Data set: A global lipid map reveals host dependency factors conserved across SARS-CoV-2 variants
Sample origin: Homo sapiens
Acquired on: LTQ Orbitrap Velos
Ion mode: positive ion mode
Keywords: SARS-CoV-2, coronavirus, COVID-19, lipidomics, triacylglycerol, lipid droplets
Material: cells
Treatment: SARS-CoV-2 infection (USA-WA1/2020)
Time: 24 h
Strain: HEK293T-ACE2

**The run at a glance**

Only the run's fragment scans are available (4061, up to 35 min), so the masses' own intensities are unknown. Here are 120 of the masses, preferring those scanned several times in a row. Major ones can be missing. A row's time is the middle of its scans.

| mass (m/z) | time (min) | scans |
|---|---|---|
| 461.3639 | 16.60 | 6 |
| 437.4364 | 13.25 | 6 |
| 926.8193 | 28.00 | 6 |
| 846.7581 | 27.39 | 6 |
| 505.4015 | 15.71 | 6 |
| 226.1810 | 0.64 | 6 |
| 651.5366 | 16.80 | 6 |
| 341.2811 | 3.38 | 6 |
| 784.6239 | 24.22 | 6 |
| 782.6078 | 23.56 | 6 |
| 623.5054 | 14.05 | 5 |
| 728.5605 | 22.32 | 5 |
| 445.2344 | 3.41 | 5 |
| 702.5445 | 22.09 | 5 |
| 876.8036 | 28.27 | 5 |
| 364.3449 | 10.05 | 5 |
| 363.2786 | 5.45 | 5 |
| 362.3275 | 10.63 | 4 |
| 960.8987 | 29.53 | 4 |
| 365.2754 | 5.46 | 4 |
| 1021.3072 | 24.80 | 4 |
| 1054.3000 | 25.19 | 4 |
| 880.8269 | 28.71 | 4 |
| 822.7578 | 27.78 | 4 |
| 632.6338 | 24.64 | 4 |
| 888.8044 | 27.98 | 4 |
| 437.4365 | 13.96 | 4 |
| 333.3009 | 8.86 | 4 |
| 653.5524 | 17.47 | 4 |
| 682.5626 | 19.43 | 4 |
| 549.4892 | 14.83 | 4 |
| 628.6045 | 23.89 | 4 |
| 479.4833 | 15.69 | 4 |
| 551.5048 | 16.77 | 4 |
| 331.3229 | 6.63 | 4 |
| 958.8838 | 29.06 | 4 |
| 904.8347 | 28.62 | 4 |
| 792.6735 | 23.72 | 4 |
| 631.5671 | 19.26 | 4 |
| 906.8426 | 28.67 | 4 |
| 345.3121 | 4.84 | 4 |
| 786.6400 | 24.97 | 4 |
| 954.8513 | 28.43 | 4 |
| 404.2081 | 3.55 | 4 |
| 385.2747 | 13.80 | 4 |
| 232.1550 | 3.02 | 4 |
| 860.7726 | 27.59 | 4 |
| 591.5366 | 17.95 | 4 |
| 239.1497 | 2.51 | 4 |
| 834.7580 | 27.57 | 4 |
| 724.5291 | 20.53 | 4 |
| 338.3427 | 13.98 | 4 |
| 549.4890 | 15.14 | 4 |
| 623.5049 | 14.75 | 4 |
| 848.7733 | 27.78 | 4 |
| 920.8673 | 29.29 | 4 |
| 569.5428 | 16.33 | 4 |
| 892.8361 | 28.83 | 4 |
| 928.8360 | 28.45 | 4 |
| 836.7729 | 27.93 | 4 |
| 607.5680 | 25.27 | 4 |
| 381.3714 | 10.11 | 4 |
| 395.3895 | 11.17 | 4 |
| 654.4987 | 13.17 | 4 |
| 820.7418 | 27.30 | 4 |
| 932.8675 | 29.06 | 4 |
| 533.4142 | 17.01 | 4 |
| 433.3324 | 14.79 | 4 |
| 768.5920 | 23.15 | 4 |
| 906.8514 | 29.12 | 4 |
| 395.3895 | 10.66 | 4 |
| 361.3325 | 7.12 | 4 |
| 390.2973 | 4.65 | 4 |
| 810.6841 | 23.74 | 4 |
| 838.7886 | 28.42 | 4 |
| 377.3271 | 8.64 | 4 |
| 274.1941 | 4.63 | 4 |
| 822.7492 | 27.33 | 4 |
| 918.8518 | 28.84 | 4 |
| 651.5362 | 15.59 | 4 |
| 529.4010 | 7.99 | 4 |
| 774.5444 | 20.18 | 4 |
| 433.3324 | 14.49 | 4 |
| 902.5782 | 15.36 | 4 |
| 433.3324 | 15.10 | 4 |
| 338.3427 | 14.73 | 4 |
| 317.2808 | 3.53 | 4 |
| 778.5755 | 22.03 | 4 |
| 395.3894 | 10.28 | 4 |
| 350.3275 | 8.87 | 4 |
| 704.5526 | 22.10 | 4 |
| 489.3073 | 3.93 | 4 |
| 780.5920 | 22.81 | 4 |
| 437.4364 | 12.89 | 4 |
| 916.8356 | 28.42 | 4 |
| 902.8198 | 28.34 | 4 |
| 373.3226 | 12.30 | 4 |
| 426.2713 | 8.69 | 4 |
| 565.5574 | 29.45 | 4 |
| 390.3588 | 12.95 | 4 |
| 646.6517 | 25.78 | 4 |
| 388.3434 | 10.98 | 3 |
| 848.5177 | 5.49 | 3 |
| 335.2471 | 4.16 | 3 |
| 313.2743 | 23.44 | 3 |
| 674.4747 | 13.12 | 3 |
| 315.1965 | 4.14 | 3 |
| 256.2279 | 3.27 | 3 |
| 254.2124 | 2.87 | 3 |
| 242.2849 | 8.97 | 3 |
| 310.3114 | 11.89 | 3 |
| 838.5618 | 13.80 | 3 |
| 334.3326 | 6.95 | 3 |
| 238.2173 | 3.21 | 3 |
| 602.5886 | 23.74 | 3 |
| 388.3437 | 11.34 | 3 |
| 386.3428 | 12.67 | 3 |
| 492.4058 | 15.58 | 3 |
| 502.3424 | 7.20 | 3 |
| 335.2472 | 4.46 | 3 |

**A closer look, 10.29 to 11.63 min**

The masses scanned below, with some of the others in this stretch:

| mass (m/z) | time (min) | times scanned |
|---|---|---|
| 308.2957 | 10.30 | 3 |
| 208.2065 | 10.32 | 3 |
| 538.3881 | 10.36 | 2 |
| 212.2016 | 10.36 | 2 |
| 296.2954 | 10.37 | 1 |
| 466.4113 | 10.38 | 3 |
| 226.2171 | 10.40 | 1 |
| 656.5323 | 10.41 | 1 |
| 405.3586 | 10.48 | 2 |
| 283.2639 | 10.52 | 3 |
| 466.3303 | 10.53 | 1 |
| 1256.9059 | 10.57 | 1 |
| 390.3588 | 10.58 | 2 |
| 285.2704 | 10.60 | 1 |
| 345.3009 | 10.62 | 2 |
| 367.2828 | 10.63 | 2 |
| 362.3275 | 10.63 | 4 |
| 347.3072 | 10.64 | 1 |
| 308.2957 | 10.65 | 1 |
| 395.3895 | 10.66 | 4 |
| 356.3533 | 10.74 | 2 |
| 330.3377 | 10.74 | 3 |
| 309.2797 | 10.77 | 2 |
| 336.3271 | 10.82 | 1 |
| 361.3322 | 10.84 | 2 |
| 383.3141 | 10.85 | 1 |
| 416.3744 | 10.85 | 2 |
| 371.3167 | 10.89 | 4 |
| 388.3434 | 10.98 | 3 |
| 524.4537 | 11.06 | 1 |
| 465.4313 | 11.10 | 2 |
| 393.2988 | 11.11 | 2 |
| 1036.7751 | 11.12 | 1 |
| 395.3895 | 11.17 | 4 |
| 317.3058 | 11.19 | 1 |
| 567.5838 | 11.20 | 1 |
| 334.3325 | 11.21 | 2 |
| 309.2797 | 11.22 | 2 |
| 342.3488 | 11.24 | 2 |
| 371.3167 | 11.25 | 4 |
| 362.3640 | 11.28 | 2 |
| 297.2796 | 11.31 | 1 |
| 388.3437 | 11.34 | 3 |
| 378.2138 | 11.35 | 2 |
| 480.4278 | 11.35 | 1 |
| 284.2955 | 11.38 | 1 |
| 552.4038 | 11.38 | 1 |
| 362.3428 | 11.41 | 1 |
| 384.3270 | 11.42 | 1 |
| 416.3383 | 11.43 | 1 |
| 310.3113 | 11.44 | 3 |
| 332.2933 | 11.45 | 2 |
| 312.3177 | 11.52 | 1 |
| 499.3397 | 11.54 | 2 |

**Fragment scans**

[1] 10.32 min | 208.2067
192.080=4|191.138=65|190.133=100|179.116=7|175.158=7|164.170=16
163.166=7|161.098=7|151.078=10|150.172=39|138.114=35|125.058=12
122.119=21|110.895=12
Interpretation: Best ion formula, uncertain: C14H26N+. Much of the strong signal is not assigned to this ion.

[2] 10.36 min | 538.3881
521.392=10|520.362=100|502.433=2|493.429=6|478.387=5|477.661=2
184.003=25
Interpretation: Best ion formula, uncertain: C27H57NO7P+. Much of the strong signal is not assigned to this ion.

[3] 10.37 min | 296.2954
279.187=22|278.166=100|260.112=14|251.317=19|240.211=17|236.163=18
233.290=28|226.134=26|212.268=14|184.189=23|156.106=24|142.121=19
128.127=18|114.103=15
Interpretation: Best ion formula, uncertain: C19H38NO+. A better scan would help confirm this. Much of the strong signal is not assigned to this ion.

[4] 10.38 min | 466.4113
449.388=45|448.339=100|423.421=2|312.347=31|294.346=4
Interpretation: The ion is C25H56NO6+. A better scan would help confirm this. Much of the strong signal is not assigned to this ion.

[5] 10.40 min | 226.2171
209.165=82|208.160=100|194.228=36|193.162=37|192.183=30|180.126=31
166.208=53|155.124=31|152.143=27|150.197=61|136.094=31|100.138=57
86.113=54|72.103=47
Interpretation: Best ion formula, uncertain: C14H28NO+. Another ion of the same compound would help confirm this. Much of the strong signal is not assigned to this ion.

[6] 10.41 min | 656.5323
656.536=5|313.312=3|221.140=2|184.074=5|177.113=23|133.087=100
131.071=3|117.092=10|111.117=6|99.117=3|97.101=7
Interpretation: [M+NH4]+ of C34H70O10; a weak lead is CCCCCCCCCCCCCCCCOCCOCCOCCOCCOCCOCCOCCOCCOCCO or something close to it. (p = 0.63). Likely class: Organooxygen compounds.
Assigned peaks: 656.536 C34H74NO10+ precursor; 117.092 C6H13O2+; 111.117 C8H15+; 97.101 C7H13+

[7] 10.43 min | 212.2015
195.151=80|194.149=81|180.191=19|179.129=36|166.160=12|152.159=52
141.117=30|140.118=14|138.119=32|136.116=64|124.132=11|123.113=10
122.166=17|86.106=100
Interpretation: Best ion formula, uncertain: C13H26NO+. Much of the strong signal is not assigned to this ion.

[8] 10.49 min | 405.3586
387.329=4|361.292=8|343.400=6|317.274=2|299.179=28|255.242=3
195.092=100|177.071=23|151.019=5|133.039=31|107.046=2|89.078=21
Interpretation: The ion is C23H49O5+. A better scan would help confirm this. Much of the strong signal is not assigned to this ion.

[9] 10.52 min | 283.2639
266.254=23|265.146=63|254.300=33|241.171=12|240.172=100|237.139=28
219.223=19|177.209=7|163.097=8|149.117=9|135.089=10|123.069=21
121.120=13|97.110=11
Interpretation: Best ion formula, uncertain: C18H35O2+. Much of the strong signal is not assigned to this ion.

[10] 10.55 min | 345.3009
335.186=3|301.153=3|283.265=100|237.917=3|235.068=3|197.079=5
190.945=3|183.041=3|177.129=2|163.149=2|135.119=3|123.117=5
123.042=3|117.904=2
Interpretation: Ion C20H41O4+, likely [M+H]+ of C20H40O4; structure open. (p = 0.88).
Assigned peaks: 283.265 C18H35O2+; 123.117 C9H15+

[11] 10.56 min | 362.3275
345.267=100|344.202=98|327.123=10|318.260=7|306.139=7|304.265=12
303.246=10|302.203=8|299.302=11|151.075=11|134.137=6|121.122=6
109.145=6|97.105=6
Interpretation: Best ion formula, uncertain: C20H44NO4+. A better scan would help confirm this. Much of the strong signal is not assigned to this ion.

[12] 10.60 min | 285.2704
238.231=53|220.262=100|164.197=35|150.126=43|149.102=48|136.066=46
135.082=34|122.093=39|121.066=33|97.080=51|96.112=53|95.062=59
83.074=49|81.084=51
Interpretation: No annotation.

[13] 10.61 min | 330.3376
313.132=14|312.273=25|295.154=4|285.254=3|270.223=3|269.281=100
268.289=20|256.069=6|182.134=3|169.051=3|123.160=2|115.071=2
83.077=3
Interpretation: Best ion formula, uncertain: C20H44NO2+. Much of the strong signal is not assigned to this ion.

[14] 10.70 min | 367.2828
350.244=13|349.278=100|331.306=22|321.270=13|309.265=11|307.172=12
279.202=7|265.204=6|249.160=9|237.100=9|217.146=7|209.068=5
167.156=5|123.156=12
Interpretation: Comes out with scan 10, and together they fit one molecule, C20H40O4, as [M+H]+ there and [M+Na]+ here. That would make the ion C20H40NaO4+.

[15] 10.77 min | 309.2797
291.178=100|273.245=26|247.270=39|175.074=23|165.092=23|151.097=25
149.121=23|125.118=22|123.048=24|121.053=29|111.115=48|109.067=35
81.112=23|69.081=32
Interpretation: Best ion formula, uncertain: C20H37O2+. Much of the strong signal is not assigned to this ion.

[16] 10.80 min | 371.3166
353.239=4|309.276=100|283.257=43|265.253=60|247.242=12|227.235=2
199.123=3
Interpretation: Best ion formula, uncertain: C22H43O4+.

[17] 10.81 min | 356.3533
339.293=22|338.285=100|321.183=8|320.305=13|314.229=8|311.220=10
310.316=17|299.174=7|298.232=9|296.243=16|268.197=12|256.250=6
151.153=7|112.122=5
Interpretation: Best ion formula, uncertain: C22H46NO2+.

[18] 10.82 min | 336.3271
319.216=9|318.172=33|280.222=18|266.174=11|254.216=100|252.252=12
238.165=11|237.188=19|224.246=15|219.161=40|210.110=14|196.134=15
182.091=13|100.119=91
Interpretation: Best ion formula, uncertain: C22H42NO+. A better scan would help confirm this. Much of the strong signal is not assigned to this ion.

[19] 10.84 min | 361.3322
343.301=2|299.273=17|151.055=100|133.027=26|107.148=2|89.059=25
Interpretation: The ion is C21H45O4+. A better scan would help confirm this.

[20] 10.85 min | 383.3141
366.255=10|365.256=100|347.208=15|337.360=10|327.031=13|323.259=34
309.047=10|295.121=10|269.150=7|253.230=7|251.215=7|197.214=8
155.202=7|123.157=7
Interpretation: The ion is C21H44NaO4+. Another ion of the same compound would help confirm this.

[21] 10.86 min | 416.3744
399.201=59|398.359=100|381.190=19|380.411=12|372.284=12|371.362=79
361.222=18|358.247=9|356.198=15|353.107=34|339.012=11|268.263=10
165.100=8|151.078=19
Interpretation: Best ion formula, uncertain: C24H50NO4+. Much of the strong signal is not assigned to this ion.

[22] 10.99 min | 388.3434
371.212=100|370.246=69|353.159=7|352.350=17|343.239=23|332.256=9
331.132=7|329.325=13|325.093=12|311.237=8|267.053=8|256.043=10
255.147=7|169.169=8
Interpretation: Best ion formula, uncertain: C22H46NO4+. A better scan would help confirm this. Much of the strong signal is not assigned to this ion.

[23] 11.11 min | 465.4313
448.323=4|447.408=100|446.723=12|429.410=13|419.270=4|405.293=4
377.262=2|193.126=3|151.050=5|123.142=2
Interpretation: The ion is C30H57O3+. A better scan would help confirm this. Much of the strong signal is not assigned to this ion.

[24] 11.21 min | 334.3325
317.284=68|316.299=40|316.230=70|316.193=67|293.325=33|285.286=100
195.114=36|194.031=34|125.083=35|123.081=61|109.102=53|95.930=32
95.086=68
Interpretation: Best ion formula, uncertain: C19H44NO3+. Another ion of the same compound would help confirm this.

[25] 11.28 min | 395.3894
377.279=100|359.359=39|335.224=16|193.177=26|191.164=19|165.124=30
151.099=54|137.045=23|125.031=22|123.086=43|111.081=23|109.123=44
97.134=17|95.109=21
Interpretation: The ion is C26H51O2+. A better scan would help confirm this. Much of the strong signal is not assigned to this ion.

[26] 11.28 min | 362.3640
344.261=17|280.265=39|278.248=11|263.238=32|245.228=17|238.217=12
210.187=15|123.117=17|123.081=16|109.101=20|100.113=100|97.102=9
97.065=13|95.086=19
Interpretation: Best ion formula, uncertain: C21H48NO3+. Another ion of the same compound would help confirm this. (p = 0.61).
Assigned peaks: 123.117 C9H15+; 109.101 C8H13+; 100.113 C6H14N+; 97.102 C7H13+; 97.065 C6H9O+; 95.086 C7H11+

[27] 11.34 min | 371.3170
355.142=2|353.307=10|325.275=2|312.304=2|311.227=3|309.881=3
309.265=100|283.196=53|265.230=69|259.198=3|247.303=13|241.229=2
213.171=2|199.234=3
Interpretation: The ion is C22H43O4+. A better scan would help confirm this. Much of the strong signal is not assigned to this ion.

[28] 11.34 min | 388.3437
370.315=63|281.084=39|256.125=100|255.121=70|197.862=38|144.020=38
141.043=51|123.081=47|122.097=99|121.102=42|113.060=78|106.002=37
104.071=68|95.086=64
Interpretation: Best ion formula, uncertain: C22H46NO4+. A better scan would help confirm this.

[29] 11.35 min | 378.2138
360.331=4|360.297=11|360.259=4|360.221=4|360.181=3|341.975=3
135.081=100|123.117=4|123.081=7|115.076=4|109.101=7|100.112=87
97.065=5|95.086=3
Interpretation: Formula candidates: C17H32NO8+, score 0.62. If C17H32NO8+: fragments: 135.081 C9H11O+, 123.117 C9H15+, 123.081 C8H11O+, 115.076 C6H11O2+, 109.101 C8H13+, 97.065 C6H9O+.

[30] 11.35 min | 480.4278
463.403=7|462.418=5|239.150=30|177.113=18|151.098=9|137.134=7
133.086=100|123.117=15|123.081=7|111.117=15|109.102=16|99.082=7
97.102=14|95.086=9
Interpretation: Ion C26H58NO6+, likely [M+NH4]+ of C26H54O6; structure open. (p = 0.91). Likely class: Organooxygen compounds.
Candidates for C26H54O6 [M+NH4]+, with the chance of each: 2-[2-[2-[2-(2-hexadecoxyethoxy)ethoxy]ethoxy]ethoxy]ethanol, CCCCCCCCCCCCCCCCOCCOCCOCCOCCOCCO 52%; something else 48%
Assigned peaks: 462.418 C26H56NO5+; 239.150 C10H23O6+; 151.098 C6H15O4+; 137.134 C10H17+; 123.117 C9H15+; 123.081 C8H11O+; 111.117 C8H15+; 109.102 C8H13+; 99.082 C6H11O+; 97.102 C7H13+; 95.086 C7H11+

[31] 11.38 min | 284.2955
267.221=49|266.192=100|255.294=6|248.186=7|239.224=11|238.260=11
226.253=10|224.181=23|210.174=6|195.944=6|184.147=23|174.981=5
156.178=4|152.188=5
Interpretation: Best ion formula, uncertain: C18H38NO+. Much of the strong signal is not assigned to this ion.

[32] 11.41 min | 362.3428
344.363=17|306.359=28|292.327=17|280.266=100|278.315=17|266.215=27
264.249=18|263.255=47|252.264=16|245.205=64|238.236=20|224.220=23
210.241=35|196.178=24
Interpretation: Best ion formula, uncertain: C24H44NO+. Much of the strong signal is not assigned to this ion.

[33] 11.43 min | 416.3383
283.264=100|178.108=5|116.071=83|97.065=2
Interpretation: Best ion formula, uncertain: C23H46NO5+. (p = 0.85).
Assigned peaks: 283.264 C18H35O2+; 178.108 C7H16NO4+; 116.071 C5H10NO2+

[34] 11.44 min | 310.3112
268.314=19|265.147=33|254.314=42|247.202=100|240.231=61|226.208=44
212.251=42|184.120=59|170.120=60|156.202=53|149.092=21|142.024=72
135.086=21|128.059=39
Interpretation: Best ion formula, uncertain: C20H40NO+. Much of the strong signal is not assigned to this ion.

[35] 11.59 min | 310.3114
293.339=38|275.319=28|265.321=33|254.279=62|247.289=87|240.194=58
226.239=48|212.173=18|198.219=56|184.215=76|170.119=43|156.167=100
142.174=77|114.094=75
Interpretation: Best ion formula, uncertain: C20H40NO+. Much of the strong signal is not assigned to this ion.

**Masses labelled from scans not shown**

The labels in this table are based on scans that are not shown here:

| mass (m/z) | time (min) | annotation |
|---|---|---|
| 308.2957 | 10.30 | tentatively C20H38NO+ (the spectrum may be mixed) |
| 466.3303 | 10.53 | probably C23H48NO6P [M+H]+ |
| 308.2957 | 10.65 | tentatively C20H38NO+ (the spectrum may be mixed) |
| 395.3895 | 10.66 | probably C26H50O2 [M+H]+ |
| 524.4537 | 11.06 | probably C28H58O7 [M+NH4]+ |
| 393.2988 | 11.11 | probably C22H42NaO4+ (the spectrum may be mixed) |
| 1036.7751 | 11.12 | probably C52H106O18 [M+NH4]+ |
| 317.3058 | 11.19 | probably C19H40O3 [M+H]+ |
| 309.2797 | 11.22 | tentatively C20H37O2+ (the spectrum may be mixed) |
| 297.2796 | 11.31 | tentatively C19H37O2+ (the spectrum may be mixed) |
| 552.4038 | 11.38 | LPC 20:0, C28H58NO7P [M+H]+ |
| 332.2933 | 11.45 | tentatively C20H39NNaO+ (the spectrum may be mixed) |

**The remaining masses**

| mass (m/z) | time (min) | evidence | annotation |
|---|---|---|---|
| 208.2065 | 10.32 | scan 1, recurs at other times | tentatively C14H26N+ (the spectrum may be mixed) (perhaps background, or a peak's tail) |
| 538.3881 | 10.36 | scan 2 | tentatively C27H57NO7P+ (the spectrum may be mixed) |
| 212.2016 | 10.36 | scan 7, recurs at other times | tentatively C13H26NO+ (the spectrum may be mixed) (perhaps background, or a peak's tail) |
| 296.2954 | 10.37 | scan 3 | tentatively C19H38NO+ (the spectrum may be mixed) |
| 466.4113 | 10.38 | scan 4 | probably C25H56NO6+ (the spectrum may be mixed) |
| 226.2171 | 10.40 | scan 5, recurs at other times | tentatively C14H28NO+ (the spectrum may be mixed) (perhaps background, or a peak's tail) |
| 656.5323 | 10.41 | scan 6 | tentatively CCCCCCCCCCCCCCCCOCCOCCOCCOCCOCCOCCOCCOCCOCCO or an isomer, C34H70O10 [M+NH4]+, usually a lab contaminant |
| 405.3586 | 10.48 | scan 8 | probably C23H49O5+ (the spectrum may be mixed) |
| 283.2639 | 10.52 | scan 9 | tentatively C18H35O2+ (the spectrum may be mixed) |
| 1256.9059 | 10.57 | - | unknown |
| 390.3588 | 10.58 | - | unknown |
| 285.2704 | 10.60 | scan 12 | unknown |
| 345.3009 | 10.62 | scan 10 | probably C20H40O4 [M+H]+ |
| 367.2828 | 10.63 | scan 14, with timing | probably [M+Na]+ of the molecule that gives 345.3009 (C20H40O4) |
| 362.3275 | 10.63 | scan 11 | tentatively C20H44NO4+ (the spectrum may be mixed) |
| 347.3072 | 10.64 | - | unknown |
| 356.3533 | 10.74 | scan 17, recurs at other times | tentatively C22H46NO2+ (perhaps background, or a peak's tail) |
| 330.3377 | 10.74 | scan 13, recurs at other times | tentatively C20H44NO2+ (the spectrum may be mixed) (perhaps background, or a peak's tail) |
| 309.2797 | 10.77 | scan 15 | tentatively C20H37O2+ (the spectrum may be mixed) |
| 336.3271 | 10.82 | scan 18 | tentatively C22H42NO+ (the spectrum may be mixed) |
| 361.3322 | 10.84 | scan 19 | probably C21H45O4+ |
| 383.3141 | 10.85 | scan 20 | probably C21H44NaO4+ |
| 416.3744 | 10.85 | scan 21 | tentatively C24H50NO4+ (the spectrum may be mixed) |
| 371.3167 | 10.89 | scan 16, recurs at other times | tentatively C22H43O4+ (perhaps background, or a peak's tail) |
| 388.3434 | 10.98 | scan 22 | tentatively C22H46NO4+ (the spectrum may be mixed) |
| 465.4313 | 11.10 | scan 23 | probably C30H57O3+ (the spectrum may be mixed) |
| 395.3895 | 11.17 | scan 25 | probably C26H51O2+ (the spectrum may be mixed) |
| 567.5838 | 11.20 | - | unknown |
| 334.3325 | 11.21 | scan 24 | tentatively C19H44NO3+ |
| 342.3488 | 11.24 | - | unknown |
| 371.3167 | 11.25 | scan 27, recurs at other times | probably C22H43O4+ (the spectrum may be mixed) (perhaps background, or a peak's tail) |
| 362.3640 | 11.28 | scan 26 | tentatively C21H48NO3+ |
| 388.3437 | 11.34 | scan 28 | tentatively C22H46NO4+ |
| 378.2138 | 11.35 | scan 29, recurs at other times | unknown (perhaps background, or a peak's tail) |
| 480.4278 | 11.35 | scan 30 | probably C26H54O6 [M+NH4]+ |
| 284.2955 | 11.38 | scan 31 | tentatively C18H38NO+ (the spectrum may be mixed) |
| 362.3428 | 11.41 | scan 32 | tentatively C24H44NO+ (the spectrum may be mixed) |
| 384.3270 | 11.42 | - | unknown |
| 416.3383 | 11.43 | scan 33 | tentatively C23H46NO5+ |
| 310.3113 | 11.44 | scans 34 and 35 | tentatively C20H40NO+ (the spectrum may be mixed) |
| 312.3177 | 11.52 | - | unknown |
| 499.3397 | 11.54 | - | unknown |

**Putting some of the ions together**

- At 10.62 min, 2 masses probably come from one molecule, C20H40O4: 345.3009 [M+H]+ and 367.2828 [M+Na]+.